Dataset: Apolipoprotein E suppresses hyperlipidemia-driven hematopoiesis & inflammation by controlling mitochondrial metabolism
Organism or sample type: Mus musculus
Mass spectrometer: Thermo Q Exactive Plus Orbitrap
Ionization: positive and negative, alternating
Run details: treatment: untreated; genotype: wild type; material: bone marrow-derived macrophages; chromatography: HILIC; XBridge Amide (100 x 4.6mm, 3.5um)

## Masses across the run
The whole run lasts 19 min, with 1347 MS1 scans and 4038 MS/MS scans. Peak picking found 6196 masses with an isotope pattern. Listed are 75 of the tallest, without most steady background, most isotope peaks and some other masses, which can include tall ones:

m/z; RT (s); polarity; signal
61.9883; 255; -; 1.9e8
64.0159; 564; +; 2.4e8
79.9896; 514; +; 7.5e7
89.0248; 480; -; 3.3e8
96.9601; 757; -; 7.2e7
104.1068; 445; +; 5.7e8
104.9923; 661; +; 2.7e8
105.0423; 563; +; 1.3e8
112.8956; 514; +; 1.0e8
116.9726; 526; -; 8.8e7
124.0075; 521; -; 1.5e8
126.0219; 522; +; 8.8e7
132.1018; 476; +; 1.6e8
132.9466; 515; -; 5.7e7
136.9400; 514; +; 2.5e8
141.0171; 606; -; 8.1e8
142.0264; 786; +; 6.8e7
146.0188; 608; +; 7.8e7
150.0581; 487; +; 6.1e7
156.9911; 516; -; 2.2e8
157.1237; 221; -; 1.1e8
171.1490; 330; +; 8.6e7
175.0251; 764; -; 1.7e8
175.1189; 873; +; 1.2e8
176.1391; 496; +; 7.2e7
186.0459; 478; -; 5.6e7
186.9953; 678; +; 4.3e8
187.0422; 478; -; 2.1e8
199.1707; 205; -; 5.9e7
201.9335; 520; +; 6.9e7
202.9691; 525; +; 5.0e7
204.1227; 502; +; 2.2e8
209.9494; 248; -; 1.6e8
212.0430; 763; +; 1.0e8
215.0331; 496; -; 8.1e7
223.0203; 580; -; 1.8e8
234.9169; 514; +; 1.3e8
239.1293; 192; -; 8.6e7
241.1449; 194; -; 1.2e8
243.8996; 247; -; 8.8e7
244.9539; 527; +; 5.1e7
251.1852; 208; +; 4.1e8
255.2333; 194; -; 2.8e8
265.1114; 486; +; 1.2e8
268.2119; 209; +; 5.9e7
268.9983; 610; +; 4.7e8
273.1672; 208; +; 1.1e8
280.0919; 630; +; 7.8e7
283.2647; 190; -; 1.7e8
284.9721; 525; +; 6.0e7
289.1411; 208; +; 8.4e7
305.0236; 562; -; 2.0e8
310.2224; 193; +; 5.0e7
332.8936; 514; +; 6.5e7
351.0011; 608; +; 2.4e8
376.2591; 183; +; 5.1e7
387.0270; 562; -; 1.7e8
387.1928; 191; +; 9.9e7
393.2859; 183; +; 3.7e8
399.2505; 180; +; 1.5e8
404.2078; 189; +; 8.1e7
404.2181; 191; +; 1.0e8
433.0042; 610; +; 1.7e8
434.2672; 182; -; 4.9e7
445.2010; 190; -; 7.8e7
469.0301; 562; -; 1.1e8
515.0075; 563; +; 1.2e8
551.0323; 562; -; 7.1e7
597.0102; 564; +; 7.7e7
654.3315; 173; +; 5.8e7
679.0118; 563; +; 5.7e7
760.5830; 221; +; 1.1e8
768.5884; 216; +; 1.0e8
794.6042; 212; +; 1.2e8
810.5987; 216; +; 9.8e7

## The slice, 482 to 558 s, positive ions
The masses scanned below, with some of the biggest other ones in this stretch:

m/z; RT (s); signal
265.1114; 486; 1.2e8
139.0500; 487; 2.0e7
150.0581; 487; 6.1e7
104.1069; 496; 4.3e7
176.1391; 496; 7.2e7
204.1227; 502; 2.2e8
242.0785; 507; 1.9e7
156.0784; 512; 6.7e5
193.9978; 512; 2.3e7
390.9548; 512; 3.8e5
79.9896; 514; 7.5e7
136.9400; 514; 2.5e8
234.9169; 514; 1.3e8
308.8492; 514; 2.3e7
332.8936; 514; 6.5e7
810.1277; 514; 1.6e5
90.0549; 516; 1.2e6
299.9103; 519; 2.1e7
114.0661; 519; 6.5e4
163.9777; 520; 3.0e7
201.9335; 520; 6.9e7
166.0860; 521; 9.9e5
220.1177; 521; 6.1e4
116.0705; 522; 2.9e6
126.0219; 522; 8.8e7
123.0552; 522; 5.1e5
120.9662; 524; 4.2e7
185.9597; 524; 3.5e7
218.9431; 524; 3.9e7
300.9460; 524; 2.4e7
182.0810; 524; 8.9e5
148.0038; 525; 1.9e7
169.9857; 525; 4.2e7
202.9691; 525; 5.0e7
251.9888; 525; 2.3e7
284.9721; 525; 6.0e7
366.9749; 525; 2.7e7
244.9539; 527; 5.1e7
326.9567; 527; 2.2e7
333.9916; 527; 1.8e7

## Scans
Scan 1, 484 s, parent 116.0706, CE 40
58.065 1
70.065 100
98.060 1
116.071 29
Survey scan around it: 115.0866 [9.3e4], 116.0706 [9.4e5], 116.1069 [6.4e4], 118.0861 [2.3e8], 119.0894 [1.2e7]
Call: Likely Proline, O=C(O)C1CCCN1 or a close isomer (C5H9NO2, [M+H]+). (p = 0.84). Class: Carboxylic acids and derivatives.
Chance of each structure for C5H9NO2 [M+H]+:
  Proline, O=C(O)C1CCCN1 (24%)
  other (76%)
Annotated peaks:
  70.065 C4H8N+ (CH2O2 lost)
  116.071 precursor

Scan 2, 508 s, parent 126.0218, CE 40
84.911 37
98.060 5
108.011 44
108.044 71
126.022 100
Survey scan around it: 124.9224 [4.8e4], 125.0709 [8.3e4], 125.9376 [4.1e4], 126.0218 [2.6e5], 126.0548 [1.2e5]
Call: Ion formula C2H8NO3S+; adduct and structure open.

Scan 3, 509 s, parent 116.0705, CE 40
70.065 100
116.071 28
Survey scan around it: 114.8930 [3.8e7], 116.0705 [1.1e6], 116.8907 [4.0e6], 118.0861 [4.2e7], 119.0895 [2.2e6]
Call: Proline, O=C(O)C1CCCN1; C5H9NO2, [M+H]+. No standard was run. (p = 0.90). Class: Carboxylic acids and derivatives. This scan alone may not settle the call.
Chance of each structure for C5H9NO2 [M+H]+:
  Proline, O=C(O)C1CCCN1 (90%)
  other (10%)
Annotated peaks:
  70.065 C4H8N+ pyrrolinium (proline/pyrrolidine immonium)
  116.071 precursor

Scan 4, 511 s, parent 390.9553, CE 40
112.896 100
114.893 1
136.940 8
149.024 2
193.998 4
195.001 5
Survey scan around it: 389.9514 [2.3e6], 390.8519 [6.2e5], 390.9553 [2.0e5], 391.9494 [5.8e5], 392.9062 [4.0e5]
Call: Likely inorganic or metal-containing ion. (p = 0.80) The spectrum may be mixed.

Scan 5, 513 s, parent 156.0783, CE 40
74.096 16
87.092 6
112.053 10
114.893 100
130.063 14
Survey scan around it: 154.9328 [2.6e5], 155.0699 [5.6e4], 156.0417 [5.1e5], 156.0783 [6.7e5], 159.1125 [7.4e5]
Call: Low-mass fragments fit 74.096 C4H12N+.

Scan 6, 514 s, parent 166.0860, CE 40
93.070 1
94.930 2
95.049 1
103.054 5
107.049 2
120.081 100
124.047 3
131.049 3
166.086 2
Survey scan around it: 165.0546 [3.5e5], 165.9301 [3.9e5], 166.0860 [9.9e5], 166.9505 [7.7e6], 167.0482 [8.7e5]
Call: [M+H]+, C9H11NO2, NC(Cc1ccccc1)C(=O)O, Phenylalanine [level 2]. (Organic acids and derivatives / Carboxylic acids and derivatives).
Annotated peaks:
  93.070 C7H9+ (C2H3NO2 lost)
  103.054 C8H7+ (CH5NO2 lost)
  107.049 C7H7O+ (C2H5NO lost)
  120.081 C8H10N+ (CH2O2 lost)
  131.049 C9H7O+ (H2O + NH3 lost)
  166.086 precursor

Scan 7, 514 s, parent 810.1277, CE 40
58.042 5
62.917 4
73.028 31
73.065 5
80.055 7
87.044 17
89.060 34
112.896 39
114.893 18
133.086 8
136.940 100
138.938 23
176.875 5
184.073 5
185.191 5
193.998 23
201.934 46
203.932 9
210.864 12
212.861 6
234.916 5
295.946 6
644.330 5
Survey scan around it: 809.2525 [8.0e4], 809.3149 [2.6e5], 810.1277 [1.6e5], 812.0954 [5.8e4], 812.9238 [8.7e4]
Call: Low-mass fragments fit 133.086 C6H13O3+, 89.060 C4H9O2+, 87.044 C4H7O2+, 73.028 C3H5O2+. Commonly read as 89.060 (polyethylene glycol unit), though other structures fit.

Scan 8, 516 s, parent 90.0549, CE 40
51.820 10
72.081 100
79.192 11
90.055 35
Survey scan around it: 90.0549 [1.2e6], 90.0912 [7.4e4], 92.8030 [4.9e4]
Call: Ion formula C3H8NO2+; adduct and structure open. This scan alone may not settle the call. Some main peaks are unassigned, so the spectrum may be mixed.

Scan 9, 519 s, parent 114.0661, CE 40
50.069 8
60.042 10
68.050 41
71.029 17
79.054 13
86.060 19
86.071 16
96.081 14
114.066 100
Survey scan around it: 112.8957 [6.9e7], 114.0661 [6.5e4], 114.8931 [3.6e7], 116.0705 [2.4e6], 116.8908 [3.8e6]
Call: Ion formula C4H8N3O+; adduct and structure open. This scan alone may not settle the call. The spectrum may be mixed.

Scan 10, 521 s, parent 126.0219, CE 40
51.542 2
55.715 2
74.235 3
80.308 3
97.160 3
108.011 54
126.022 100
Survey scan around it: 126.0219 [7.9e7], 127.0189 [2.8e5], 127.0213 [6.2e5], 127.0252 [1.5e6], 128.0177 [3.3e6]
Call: Likely formula C2H7NO3S ([M+H]+, ion C2H8NO3S+). This scan alone may not settle the call. (p = 0.78).
Chance of each structure for C2H7NO3S [M+H]+:
  Taurine, NCCS(=O)(=O)O (44%)
  other (56%)
Annotated peaks:
  108.011 C2H6NO2S+ (H2O lost)
  126.022 precursor

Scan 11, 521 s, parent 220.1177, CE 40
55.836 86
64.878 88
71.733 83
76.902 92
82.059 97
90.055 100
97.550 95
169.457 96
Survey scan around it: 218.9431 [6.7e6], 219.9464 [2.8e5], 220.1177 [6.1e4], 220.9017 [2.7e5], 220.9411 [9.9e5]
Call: [M+H]+ of C9H17NO5; a weak lead is pantothenic acid, CC(C)(CO)C(O)C(=O)NCCC(=O)O or something close to it. Some main peaks are unassigned, so the spectrum may be mixed. The spectrum may be mixed.

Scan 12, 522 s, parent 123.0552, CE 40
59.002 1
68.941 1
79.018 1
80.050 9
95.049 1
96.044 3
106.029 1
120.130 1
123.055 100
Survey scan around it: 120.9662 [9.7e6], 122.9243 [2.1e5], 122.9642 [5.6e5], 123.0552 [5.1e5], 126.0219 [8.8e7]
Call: [M+H]+ of C6H6N2O; a weak lead is Nicotinamide, NC(=O)c1cccnc1 or something close to it. (p = 0.68) Class: Pyridines and derivatives. The spectrum may be mixed.
Chance of each structure for C6H6N2O [M+H]+:
  Nicotinamide, NC(=O)c1cccnc1 (42%)
  other (58%)
Annotated peaks:
  79.018 C5H3O+ (CH4N2 lost)
  80.050 C5H6N+ (HNCO lost)
  96.044 C5H6NO+ (HCN lost)
  106.029 C6H4NO+ (NH3 lost)
  123.055 precursor

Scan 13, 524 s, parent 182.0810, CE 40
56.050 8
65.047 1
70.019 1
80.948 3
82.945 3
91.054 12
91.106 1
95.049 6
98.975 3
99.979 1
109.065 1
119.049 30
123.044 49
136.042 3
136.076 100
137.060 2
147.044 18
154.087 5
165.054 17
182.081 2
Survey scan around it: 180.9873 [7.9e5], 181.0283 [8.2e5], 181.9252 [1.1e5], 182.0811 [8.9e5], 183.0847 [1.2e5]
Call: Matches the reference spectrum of Tyrosine. Formula C9H11NO3, ion [M+H]+, structure NC(Cc1ccc(O)cc1)C(=O)O. Class: Organic acids and derivatives / Carboxylic acids and derivatives.
Annotated peaks:
  91.054 C7H7+ (C2H5NO3 lost)
  95.049 C6H7O+ (C3H5NO2 lost)
  119.049 C8H7O+ (CH5NO2 lost)
  123.044 C7H7O2+ (C2H5NO lost)
  136.076 C8H10NO+ (CH2O2 lost)
  147.044 C9H7O2+ (H2O + NH3 lost)
  165.054 C9H9O3+ (NH3 lost)
  182.081 precursor

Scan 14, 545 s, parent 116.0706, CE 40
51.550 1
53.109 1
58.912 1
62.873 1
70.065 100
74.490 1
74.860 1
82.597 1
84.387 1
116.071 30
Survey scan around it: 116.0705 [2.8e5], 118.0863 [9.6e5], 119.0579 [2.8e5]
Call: Likely formula C5H9NO2 ([M+H]+, ion C5H10NO2+). (p = 0.87). Class: Carboxylic acids and derivatives. This scan alone may not settle the call.
Chance of each structure for C5H9NO2 [M+H]+:
  Proline, O=C(O)C1CCCN1 (42%)
  Allylglycine, C=CCC(N)C(=O)O (3%)
  other (55%)
Annotated peaks:
  70.065 C4H8N+ (CH2O2 lost)
  116.071 precursor

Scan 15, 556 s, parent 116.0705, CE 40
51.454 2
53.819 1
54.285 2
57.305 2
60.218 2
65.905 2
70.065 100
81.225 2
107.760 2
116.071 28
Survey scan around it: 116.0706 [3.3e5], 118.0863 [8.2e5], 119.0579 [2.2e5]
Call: Likely formula C5H9NO2 ([M+H]+, ion C5H10NO2+). (p = 0.73). Class: Carboxylic acids and derivatives. This scan alone may not settle the call.
Chance of each structure for C5H9NO2 [M+H]+:
  Proline, O=C(O)C1CCCN1 (32%)
  Allylglycine, C=CCC(N)C(=O)O (4%)
  other (64%)
Annotated peaks:
  70.065 C4H8N+ (CH2O2 lost)
  116.071 precursor

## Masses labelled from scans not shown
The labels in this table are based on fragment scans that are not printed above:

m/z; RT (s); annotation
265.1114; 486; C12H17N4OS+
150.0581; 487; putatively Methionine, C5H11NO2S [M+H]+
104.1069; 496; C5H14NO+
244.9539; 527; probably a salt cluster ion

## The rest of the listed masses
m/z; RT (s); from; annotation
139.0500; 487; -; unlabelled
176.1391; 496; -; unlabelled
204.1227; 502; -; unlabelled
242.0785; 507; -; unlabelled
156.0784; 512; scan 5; unlabelled
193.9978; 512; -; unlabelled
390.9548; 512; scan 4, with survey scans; probably an isotope peak of 389.9513
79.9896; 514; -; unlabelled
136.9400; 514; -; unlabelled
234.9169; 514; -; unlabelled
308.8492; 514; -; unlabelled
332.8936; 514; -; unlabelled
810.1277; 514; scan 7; unlabelled
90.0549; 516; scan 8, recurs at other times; probably C3H8NO2+ (the spectrum may be mixed) (perhaps background, or a peak's tail)
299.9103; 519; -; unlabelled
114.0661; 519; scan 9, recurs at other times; probably C4H8N3O+ (the spectrum may be mixed) (perhaps background, or a peak's tail)
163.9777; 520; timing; probably [M+K]+ of the molecule that gives 126.0219 (C2H7NO3S)
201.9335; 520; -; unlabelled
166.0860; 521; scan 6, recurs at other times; putatively Phenylalanine, C9H11NO2 [M+H]+ (perhaps background, or a peak's tail)
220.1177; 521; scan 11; tentatively pantothenic acid or an isomer, C9H17NO5 [M+H]+ (the spectrum may be mixed)
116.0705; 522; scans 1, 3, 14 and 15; likely Proline or an isomer, C5H9NO2 [M+H]+
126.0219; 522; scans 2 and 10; probably C2H7NO3S [M+H]+
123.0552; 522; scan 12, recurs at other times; tentatively Nicotinamide or an isomer, C6H6N2O [M+H]+ (the spectrum may be mixed) (perhaps background, or a peak's tail)
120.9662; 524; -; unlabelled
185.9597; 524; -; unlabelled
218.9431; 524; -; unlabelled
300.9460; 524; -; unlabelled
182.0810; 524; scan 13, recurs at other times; putatively Tyrosine, C9H11NO3 [M+H]+ (perhaps background, or a peak's tail)
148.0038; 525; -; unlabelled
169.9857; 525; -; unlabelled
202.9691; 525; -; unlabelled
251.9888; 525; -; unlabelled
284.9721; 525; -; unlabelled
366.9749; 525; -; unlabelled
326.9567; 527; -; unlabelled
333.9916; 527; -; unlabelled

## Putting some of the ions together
- At 522 s, 2 masses probably come from one molecule, C2H7NO3S: 126.0219 [M+H]+ and 163.9777 [M+K]+.